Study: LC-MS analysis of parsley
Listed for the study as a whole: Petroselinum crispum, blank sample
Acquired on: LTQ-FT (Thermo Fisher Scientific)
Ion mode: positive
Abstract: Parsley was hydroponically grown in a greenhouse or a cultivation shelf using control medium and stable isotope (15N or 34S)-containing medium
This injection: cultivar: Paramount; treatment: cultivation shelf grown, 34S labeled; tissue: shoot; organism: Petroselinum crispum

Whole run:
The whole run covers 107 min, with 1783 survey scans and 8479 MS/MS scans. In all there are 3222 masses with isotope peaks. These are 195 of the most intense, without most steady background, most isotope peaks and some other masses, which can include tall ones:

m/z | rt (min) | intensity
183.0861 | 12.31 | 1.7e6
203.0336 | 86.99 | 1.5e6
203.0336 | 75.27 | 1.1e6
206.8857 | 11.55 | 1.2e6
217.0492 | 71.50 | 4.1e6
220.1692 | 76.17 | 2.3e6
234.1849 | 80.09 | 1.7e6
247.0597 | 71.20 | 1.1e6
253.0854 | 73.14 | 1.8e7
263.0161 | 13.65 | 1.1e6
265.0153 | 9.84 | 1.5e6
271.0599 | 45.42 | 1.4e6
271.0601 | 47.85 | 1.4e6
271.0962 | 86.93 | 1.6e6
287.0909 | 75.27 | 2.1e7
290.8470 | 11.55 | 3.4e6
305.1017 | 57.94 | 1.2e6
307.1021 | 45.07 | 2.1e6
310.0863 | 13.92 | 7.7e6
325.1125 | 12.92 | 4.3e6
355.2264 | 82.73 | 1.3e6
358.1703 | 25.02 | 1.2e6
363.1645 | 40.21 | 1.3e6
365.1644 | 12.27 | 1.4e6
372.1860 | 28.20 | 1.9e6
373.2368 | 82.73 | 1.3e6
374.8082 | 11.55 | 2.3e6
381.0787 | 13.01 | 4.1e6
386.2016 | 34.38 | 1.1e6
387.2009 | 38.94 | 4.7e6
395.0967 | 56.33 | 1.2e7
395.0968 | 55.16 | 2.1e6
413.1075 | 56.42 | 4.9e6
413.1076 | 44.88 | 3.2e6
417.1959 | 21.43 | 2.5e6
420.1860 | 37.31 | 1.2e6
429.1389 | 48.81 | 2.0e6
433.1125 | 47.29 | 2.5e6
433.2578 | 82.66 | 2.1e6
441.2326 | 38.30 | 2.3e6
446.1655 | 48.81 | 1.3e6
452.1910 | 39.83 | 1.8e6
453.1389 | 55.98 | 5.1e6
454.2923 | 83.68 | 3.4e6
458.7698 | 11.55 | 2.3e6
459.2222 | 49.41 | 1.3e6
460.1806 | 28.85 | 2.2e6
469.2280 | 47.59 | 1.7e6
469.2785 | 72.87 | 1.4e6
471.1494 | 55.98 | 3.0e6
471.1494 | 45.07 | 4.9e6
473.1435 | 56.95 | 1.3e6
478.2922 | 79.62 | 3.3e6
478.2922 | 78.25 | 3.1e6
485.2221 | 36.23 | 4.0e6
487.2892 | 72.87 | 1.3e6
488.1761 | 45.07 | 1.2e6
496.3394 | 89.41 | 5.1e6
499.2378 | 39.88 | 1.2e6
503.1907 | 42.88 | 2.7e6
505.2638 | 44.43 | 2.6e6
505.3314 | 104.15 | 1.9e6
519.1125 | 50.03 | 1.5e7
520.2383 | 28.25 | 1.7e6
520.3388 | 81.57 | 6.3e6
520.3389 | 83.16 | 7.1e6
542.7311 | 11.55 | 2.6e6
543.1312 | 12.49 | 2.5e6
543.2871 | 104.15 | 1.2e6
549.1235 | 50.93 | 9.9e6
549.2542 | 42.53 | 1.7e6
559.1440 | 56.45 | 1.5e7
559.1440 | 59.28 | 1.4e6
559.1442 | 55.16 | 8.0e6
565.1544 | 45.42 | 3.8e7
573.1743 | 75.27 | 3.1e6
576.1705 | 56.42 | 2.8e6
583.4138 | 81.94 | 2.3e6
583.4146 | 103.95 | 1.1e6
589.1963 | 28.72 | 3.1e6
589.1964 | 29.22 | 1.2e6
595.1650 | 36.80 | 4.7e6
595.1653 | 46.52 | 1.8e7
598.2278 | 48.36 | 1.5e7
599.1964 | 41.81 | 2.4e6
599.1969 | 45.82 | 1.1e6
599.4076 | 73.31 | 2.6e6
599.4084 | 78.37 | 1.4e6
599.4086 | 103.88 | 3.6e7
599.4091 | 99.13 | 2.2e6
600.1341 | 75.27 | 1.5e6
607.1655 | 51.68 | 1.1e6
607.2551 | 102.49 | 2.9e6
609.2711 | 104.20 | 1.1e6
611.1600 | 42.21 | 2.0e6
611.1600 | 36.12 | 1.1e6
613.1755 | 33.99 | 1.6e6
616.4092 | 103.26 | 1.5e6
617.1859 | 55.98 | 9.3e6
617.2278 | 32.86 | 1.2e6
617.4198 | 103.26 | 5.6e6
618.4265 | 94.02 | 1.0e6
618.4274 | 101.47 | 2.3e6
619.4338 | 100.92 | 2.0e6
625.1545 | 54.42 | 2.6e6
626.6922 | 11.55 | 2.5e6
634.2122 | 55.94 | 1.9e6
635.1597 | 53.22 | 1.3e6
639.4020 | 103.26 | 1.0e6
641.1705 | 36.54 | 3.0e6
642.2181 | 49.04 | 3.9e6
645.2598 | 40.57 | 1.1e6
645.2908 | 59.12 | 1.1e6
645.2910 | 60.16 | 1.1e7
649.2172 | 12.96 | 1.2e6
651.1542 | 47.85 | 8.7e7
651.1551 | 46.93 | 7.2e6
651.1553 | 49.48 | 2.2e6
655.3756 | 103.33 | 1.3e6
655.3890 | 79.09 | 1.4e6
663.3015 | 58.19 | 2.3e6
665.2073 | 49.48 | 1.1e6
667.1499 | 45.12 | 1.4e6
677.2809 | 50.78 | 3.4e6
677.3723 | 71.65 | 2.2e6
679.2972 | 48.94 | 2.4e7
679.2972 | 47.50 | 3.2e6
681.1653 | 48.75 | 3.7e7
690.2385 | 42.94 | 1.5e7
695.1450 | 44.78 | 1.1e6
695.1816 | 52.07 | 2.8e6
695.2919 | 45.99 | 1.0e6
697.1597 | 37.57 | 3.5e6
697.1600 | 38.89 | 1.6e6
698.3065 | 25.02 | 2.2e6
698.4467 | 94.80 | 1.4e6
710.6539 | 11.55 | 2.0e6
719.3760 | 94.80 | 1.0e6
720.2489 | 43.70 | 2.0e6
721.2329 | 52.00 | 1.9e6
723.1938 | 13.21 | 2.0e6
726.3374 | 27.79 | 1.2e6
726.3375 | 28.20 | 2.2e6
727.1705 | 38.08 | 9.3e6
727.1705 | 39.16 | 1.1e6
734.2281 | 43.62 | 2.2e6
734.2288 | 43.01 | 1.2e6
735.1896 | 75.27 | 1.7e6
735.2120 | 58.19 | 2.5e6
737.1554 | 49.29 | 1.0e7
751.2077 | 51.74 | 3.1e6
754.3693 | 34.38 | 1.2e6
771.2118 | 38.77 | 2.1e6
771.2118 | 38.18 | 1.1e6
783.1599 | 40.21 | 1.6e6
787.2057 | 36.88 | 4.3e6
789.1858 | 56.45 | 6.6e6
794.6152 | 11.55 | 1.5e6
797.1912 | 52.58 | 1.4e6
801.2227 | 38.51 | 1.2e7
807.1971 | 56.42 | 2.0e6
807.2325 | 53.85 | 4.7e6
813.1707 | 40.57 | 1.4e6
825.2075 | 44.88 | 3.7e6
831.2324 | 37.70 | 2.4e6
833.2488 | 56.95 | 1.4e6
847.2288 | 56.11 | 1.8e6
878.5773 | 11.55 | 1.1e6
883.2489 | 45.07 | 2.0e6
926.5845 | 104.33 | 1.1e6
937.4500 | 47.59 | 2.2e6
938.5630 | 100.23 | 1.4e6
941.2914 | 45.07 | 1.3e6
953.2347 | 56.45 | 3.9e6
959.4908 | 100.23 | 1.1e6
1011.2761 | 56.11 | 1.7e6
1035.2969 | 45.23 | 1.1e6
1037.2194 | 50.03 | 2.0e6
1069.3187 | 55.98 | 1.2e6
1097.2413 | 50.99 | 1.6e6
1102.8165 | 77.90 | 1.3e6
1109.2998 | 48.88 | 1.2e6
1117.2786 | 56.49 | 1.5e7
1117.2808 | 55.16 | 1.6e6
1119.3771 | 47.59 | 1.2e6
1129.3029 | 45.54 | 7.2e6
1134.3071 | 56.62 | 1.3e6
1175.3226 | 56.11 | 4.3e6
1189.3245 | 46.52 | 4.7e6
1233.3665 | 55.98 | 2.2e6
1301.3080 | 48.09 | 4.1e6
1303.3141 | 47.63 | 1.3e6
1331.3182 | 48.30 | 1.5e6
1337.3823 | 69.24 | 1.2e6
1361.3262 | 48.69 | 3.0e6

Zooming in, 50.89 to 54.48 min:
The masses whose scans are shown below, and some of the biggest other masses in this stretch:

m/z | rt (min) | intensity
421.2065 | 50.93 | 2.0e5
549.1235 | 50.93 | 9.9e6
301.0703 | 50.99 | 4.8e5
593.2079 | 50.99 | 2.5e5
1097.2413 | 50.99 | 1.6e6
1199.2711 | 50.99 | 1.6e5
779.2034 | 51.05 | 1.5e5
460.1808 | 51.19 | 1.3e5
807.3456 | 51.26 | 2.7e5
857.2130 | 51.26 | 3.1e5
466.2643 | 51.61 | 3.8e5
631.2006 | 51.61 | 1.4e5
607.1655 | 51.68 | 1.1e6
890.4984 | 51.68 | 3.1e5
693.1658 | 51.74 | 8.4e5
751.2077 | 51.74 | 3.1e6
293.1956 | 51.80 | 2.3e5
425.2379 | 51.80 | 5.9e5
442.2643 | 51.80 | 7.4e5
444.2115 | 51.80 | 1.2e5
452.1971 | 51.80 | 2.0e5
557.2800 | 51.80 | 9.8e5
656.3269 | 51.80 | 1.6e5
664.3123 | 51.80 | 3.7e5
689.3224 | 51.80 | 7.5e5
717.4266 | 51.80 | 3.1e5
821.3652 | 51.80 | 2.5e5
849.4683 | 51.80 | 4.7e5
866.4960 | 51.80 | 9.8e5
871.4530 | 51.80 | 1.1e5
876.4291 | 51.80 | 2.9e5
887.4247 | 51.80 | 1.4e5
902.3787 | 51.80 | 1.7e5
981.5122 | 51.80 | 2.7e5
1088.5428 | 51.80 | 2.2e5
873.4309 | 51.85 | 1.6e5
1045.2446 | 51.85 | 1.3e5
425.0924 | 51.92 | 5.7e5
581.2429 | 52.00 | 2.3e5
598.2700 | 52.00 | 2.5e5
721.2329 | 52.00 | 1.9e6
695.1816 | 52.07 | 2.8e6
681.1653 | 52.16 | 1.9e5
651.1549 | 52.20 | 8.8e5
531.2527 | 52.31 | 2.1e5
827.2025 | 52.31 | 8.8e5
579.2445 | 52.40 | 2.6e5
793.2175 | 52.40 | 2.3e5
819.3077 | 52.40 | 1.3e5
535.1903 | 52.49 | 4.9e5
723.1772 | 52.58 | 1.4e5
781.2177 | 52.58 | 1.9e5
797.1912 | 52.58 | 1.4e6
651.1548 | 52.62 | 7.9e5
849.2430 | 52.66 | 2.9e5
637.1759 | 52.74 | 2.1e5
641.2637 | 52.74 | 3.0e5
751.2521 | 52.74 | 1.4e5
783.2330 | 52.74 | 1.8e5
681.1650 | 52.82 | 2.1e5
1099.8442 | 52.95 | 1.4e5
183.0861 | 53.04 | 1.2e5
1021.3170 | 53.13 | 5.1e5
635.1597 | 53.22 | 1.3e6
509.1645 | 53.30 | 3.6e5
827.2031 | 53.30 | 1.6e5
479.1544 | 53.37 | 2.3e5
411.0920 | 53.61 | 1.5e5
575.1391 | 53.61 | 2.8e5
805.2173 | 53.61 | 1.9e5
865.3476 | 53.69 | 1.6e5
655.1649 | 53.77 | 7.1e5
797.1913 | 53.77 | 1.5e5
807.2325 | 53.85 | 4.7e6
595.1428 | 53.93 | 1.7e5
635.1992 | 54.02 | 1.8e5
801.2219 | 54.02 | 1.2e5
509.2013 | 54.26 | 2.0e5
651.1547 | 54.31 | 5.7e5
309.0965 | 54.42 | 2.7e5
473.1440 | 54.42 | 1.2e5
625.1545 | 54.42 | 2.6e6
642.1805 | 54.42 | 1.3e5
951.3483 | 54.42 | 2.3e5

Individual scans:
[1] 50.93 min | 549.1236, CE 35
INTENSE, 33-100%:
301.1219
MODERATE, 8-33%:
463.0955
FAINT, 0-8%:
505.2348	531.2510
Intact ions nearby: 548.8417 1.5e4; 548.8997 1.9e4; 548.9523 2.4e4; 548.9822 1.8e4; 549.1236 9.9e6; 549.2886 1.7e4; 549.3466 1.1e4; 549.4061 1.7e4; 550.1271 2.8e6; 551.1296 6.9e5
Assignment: Ion formula probably C25H25O14+. A better scan would help confirm this.
Candidates, with the chance of each: Peonidin 3-(6''-malonyl-glucoside), COc1cc(-c2[o+]c3cc(O)cc(O)c3cc2OC2OC(COC(=O)CC(=O)O)C(O)C(O)C2O)ccc1O as [M]+ 0.12 | Luteolin 4'-methyl ether 7-(6''-malonylglucoside), COc1ccc(-c2cc(=O)c3c(O)cc(OC4OC(COC(=O)CC(=O)O)C(O)C(O)C4O)cc3o2)cc1O as [M+H]+ 0.04 | Chrysoeriol 7-O-(6''-malonyl-glucoside), COc1cc(-c2cc(=O)c3c(O)cc(OC4OC(COC(=O)CC(=O)O)C(O)C(O)C4O)cc3o2)ccc1O as [M+H]+ 0.04 | COc1c(OC2OC(COC(=O)CC(=O)O)C(O)C(O)C2O)cc2occ(-c3ccc(O)cc3)c(=O)c2c1O as [M+H]+ 0.03 | something else 0.77
Fragment ions: m/z 301.1219 C21H17O2+

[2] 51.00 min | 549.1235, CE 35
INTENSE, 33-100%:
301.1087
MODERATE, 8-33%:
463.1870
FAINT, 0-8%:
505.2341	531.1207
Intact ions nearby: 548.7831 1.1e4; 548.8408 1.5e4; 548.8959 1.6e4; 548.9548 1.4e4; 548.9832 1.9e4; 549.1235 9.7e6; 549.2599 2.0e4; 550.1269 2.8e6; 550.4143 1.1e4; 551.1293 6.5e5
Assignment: Ion formula probably C25H25O14+. A better scan would help confirm this.

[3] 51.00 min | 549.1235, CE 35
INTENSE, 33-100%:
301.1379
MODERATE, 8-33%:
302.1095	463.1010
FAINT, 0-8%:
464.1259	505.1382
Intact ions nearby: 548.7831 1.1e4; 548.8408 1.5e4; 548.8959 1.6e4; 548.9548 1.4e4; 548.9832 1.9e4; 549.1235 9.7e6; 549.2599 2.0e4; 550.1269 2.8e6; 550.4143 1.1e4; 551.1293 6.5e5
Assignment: Ion formula probably C25H25O14+. A better scan would help confirm this. Much of the strong signal is not assigned to this ion.

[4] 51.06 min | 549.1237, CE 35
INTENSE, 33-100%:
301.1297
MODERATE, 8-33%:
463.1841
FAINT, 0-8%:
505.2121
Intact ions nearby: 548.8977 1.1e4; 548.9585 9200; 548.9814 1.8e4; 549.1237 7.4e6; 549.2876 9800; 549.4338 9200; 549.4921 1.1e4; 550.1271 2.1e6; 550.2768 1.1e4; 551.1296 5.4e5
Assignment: Ion formula probably C25H25O14+. A better scan would help confirm this.

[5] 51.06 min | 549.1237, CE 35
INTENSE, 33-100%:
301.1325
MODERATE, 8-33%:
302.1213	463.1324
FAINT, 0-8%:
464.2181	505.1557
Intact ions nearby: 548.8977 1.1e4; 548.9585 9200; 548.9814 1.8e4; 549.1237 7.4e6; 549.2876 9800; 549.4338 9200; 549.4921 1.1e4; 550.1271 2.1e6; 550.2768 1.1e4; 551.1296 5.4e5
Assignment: Ion formula probably C25H25O14+. A better scan would help confirm this. Much of the strong signal is not assigned to this ion.

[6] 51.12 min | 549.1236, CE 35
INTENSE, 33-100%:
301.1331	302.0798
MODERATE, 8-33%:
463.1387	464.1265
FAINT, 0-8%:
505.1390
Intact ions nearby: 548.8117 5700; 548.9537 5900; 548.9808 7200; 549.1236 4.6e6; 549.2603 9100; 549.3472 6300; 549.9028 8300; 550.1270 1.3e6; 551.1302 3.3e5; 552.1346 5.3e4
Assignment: Ion formula probably C25H25O14+. A better scan would help confirm this. Much of the strong signal is not assigned to this ion.

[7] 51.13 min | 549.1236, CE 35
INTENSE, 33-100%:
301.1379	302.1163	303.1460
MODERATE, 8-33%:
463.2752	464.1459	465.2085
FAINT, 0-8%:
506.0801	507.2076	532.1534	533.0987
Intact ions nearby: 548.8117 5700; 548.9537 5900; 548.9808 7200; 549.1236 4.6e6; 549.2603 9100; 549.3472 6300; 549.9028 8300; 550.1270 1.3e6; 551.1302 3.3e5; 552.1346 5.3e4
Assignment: Ion formula probably C25H25O14+. A better scan would help confirm this.

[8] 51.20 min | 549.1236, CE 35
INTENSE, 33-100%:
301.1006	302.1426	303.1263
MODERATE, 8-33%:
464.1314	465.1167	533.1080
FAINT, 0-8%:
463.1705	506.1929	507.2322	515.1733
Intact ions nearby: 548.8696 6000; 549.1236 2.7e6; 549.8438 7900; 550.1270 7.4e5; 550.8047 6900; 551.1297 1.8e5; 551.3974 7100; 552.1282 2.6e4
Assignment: Ion formula probably C25H25O14+. A better scan would help confirm this. Much of the strong signal is not assigned to this ion.

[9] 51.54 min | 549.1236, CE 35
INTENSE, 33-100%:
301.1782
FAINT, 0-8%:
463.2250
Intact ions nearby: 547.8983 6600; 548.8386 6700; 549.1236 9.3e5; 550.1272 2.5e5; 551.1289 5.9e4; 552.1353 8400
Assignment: Ion formula probably C25H25O14+. A better scan would help confirm this.

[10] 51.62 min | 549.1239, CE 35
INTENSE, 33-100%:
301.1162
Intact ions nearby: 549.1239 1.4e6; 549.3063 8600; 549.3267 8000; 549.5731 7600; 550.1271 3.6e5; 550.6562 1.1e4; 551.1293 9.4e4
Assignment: Ion formula probably C25H25O14+. A better scan would help confirm this. Much of the strong signal is not assigned to this ion.

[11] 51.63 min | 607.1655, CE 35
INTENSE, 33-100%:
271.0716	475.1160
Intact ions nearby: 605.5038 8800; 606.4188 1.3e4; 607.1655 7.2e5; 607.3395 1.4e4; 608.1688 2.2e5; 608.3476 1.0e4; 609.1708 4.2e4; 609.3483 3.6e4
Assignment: Ion formula probably C28H31O15+. A better scan would help confirm this. Much of the strong signal is not assigned to this ion.

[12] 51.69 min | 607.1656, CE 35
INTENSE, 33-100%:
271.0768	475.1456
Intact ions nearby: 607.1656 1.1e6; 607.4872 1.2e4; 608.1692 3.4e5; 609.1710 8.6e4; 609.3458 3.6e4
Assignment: Ion formula probably C28H31O15+. A better scan would help confirm this.

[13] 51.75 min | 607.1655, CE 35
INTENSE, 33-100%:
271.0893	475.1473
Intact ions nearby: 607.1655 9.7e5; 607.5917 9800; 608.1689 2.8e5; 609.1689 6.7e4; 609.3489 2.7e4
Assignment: Ion formula probably C28H31O15+. A better scan would help confirm this. Much of the strong signal is not assigned to this ion.

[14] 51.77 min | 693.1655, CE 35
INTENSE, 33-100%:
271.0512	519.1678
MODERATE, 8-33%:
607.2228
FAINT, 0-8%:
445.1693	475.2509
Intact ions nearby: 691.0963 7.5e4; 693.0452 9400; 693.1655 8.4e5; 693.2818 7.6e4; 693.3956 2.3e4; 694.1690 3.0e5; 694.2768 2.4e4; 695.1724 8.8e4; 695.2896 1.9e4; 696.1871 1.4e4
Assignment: Formula: undetermined. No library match.

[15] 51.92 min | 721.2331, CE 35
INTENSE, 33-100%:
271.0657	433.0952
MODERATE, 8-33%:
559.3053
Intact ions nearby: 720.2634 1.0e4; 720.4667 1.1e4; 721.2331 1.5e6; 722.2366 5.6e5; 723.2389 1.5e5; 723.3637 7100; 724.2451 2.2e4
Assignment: Ion formula probably C34H41O17+.
Fragment ions: m/z 271.0657 C8H15O10+

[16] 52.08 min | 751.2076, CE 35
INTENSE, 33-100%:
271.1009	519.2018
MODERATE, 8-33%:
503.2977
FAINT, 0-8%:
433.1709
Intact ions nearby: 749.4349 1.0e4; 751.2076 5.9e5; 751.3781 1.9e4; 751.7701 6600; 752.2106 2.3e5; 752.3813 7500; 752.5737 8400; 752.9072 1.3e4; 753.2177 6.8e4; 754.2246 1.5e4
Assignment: Tentative formulas, best first: C26H45N2O19P2+, score 0.21. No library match.

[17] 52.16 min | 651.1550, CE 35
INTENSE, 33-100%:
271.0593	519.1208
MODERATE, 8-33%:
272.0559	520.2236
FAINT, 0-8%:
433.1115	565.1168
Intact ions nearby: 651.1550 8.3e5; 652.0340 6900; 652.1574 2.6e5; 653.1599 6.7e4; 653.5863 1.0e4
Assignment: Ion formula probably C29H31O17+. The call may need more than this one scan.
Fragment ions: m/z 271.0593 C15H11O5+ | m/z 565.1168 C25H25O15+ loss of C4H6O2

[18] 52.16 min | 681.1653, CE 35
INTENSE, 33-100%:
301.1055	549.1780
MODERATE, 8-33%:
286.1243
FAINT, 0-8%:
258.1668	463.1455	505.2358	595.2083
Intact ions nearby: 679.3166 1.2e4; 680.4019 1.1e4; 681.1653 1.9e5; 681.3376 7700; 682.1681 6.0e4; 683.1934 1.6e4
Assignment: Ion formula probably C30H33O18+. A better scan would help confirm this.

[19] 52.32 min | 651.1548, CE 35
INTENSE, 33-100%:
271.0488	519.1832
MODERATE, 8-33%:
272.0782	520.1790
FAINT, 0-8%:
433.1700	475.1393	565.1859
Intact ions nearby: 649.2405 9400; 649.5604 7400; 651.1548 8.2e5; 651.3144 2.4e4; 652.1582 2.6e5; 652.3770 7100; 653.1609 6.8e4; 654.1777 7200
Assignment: Ion formula C29H31O17+; adduct and structure open. A better scan would help confirm this. Much of the strong signal is not assigned to this ion.

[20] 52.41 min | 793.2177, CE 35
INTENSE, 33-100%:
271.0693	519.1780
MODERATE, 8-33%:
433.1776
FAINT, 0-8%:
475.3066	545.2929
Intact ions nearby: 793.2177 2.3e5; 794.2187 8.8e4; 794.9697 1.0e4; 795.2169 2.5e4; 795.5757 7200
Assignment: Ion formula probably C34H42NaO20+. A better scan would help confirm this.

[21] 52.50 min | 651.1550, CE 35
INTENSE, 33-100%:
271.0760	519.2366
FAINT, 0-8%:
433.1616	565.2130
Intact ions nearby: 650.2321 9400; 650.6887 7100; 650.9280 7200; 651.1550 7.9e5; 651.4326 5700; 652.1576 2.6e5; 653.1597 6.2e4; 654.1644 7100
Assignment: Ion formula C29H31O17+; adduct and structure open. A better scan would help confirm this.
Fragment ions: m/z 271.0760 C19H11O2+

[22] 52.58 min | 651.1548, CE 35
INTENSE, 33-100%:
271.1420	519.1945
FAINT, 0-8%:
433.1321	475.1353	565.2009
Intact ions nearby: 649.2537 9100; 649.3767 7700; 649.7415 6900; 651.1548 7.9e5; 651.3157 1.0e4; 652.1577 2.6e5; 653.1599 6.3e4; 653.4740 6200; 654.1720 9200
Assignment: Ion formula C29H31O17+; adduct and structure open. A better scan would help confirm this. Much of the strong signal is not assigned to this ion.

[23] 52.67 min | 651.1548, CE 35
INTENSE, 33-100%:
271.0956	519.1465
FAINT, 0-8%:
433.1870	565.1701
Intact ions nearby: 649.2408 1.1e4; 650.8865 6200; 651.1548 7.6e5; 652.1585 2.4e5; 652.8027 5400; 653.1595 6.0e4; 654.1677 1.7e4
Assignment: Ion formula C29H31O17+; adduct and structure open. A better scan would help confirm this.
Fragment ions: m/z 271.0956 C16H15O4+

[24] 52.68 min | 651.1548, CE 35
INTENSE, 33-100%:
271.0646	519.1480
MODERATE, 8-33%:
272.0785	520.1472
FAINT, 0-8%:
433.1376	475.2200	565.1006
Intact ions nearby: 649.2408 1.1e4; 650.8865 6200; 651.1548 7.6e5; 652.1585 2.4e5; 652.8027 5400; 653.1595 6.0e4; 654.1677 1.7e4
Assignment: Ion formula C29H31O17+; adduct and structure open. A better scan would help confirm this.

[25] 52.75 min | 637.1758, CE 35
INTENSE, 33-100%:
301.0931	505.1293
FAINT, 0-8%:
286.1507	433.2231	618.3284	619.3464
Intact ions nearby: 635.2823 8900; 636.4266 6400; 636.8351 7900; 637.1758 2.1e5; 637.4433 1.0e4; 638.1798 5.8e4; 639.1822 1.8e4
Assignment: Ion formula probably C29H33O16+. A better scan would help confirm this.
Candidates for C29H32O16 [M+H]+, with the chance of each: COc1ccc(-c2cc(=O)c3c(O)cc(OC4OC(COC(C)=O)C(O)C(O)C4OC4OCC(O)(CO)C4O)cc3o2)cc1O 0.11 | COc1cc(-c2cc(=O)c3c(O)cc(OC4OC(COC(C)=O)C(O)C(O)C4OC4OCC(O)(CO)C4O)cc3o2)ccc1O 0.09 | COc1ccc(-c2cc(=O)c3c(OC4OCC(O)(CO)C4O)cc(OC4OC(COC(C)=O)C(O)C(O)C4O)cc3o2)cc1O 0.04 | something else 0.76
Fragment ions: m/z 301.0931 C13H17O8+

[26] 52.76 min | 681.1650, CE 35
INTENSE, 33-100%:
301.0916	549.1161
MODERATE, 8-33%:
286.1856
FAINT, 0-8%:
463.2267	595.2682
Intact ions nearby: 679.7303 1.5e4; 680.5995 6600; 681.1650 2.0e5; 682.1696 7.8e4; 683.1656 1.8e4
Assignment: Tentative formulas, best first: C34H35O11P2+, score 0.35. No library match.

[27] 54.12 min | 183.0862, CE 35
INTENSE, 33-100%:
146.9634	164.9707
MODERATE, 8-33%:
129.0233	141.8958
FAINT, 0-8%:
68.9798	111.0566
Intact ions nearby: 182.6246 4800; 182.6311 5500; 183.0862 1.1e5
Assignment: Ion formula probably C6H15O6+. Much of the strong signal is not assigned to this ion.

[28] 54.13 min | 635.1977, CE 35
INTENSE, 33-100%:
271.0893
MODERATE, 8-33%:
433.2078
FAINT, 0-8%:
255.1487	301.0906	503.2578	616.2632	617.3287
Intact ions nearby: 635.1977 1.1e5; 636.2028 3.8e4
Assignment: Tentative formulas, best first: C31H31N4O11+, score 0.11. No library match.

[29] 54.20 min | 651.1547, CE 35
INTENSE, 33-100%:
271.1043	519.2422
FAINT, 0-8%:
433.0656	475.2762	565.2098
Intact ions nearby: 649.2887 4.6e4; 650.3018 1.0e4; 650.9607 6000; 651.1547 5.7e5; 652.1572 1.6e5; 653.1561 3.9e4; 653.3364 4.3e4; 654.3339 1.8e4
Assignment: Ion formula C29H31O17+; adduct and structure open. A better scan would help confirm this.

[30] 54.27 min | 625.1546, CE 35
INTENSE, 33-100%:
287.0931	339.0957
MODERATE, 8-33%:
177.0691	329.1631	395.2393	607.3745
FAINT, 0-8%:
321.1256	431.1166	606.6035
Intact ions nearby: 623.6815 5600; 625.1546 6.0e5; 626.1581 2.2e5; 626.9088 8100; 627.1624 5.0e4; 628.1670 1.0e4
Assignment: Ion formula probably C31H29O14+. A better scan would help confirm this. Much of the strong signal is not assigned to this ion.

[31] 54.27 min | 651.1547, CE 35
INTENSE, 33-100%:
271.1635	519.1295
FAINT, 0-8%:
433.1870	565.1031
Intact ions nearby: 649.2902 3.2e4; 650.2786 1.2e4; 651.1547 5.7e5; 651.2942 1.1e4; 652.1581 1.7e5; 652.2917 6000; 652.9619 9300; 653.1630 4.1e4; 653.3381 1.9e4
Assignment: Ion formula C29H31O17+; adduct and structure open. A better scan would help confirm this. Much of the strong signal is not assigned to this ion.

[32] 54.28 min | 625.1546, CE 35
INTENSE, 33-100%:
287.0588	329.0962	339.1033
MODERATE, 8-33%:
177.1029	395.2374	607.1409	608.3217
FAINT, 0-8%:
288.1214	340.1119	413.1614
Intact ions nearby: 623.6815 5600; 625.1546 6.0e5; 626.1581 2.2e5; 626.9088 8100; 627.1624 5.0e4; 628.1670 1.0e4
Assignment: Ion formula probably C31H29O14+.

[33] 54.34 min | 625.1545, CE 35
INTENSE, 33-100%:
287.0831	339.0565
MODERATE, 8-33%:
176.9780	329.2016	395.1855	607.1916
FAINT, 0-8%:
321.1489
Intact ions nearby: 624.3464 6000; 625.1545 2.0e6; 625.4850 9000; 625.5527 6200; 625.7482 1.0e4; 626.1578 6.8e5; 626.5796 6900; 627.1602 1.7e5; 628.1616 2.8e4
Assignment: Ion formula probably C31H29O14+. A better scan would help confirm this.

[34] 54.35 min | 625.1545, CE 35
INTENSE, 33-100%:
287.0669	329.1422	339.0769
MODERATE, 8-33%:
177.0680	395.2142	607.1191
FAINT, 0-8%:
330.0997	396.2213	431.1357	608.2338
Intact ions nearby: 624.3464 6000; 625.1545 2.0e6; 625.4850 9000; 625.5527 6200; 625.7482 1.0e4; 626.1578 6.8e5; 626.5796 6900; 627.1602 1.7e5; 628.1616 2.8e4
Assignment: Ion formula probably C31H29O14+. A better scan would help confirm this. Much of the strong signal is not assigned to this ion.

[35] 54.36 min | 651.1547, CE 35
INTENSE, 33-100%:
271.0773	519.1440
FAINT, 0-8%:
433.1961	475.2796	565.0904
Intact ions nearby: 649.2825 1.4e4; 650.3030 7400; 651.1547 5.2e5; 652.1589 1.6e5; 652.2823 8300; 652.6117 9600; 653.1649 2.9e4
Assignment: Ion formula C29H31O17+; adduct and structure open. A better scan would help confirm this.

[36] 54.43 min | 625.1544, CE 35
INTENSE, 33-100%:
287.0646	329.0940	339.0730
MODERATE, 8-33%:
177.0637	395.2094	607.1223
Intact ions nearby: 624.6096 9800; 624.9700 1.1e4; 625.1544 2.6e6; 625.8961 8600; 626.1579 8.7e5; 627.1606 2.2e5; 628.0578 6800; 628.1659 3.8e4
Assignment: Ion formula probably C31H29O14+. A better scan would help confirm this. Much of the strong signal is not assigned to this ion.

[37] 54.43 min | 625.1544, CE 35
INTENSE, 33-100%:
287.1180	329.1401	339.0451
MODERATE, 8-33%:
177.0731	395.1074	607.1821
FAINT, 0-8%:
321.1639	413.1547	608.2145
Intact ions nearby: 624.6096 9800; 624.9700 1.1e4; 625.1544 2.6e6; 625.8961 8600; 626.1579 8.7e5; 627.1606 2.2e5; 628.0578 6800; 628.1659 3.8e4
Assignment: Ion formula probably C31H29O14+. A better scan would help confirm this. Much of the strong signal is not assigned to this ion.

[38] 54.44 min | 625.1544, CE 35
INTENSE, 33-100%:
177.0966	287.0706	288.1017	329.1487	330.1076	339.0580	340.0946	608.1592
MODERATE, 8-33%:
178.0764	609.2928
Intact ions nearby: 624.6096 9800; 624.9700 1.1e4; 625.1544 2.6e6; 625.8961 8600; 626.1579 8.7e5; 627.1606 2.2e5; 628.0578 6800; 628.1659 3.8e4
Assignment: Ion formula probably C31H29O14+. A better scan would help confirm this.

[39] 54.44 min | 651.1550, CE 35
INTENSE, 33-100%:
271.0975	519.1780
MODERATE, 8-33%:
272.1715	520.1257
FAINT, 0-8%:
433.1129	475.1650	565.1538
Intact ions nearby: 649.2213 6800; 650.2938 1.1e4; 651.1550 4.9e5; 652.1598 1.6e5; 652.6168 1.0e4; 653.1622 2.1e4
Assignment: Ion formula C29H31O17+; adduct and structure open. A better scan would help confirm this.
Fragment ions: m/z 271.0975 C16H15O4+ | m/z 433.1129 C21H21O10+ | m/z 565.1538 C26H29O14+ loss of C3H2O3

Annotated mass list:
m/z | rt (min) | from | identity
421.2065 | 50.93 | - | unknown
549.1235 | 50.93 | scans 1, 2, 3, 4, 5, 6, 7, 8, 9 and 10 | tentatively C25H25O14+
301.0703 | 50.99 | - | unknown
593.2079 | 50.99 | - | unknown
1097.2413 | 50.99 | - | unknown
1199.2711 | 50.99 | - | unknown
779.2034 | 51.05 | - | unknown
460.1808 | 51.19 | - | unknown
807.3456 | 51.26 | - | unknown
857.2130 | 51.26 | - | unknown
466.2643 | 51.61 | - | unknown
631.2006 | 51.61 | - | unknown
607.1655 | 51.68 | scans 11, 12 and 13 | tentatively C28H31O15+ (the spectrum may be mixed)
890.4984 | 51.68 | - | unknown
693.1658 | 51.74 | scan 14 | unknown
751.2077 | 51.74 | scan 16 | unknown
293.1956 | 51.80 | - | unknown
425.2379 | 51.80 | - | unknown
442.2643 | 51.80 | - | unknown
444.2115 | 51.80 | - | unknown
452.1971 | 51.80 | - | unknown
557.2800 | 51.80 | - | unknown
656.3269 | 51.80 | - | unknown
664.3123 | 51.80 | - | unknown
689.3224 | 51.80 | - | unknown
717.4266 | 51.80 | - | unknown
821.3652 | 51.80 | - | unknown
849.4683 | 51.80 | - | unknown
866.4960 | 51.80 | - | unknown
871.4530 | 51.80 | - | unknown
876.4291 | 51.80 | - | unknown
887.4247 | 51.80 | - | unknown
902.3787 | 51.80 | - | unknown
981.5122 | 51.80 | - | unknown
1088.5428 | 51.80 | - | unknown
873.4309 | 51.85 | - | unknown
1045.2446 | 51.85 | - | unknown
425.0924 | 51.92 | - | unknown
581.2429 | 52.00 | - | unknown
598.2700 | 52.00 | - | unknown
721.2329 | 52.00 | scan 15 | tentatively C34H41O17+
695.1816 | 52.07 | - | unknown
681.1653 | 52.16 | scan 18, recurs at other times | tentatively C30H33O18+ (perhaps background, or a peak's tail)
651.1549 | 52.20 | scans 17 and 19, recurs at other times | tentatively C29H31O17+ (perhaps background, or a peak's tail)
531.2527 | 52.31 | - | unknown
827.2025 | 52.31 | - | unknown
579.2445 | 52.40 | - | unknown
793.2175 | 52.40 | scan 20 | tentatively C34H42NaO20+
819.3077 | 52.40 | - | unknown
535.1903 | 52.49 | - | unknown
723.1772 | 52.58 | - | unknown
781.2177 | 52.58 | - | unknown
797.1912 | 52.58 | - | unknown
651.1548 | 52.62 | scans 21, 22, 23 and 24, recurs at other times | probably C29H31O17+ (perhaps background, or a peak's tail)
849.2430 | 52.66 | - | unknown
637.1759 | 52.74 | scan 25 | tentatively C29H33O16+
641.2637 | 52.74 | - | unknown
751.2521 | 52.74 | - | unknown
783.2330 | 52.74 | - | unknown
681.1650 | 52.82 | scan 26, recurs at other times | unknown (perhaps background, or a peak's tail)
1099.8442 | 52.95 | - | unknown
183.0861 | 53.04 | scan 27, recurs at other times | tentatively C6H15O6+ (the spectrum may be mixed) (perhaps background, or a peak's tail)
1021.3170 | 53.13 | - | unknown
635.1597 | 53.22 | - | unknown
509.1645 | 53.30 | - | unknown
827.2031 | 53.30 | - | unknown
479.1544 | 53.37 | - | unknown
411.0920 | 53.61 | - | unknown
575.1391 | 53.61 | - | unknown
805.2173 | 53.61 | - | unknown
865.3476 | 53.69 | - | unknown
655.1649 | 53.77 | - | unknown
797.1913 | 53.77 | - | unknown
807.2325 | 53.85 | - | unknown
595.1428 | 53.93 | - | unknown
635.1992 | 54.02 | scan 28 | unknown
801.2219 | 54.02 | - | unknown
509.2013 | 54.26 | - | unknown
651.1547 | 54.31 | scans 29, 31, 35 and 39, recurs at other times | probably C29H31O17+ (perhaps background, or a peak's tail)
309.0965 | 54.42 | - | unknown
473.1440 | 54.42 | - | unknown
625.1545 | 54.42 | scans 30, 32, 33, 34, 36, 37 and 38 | tentatively C31H29O14+ (the spectrum may be mixed)
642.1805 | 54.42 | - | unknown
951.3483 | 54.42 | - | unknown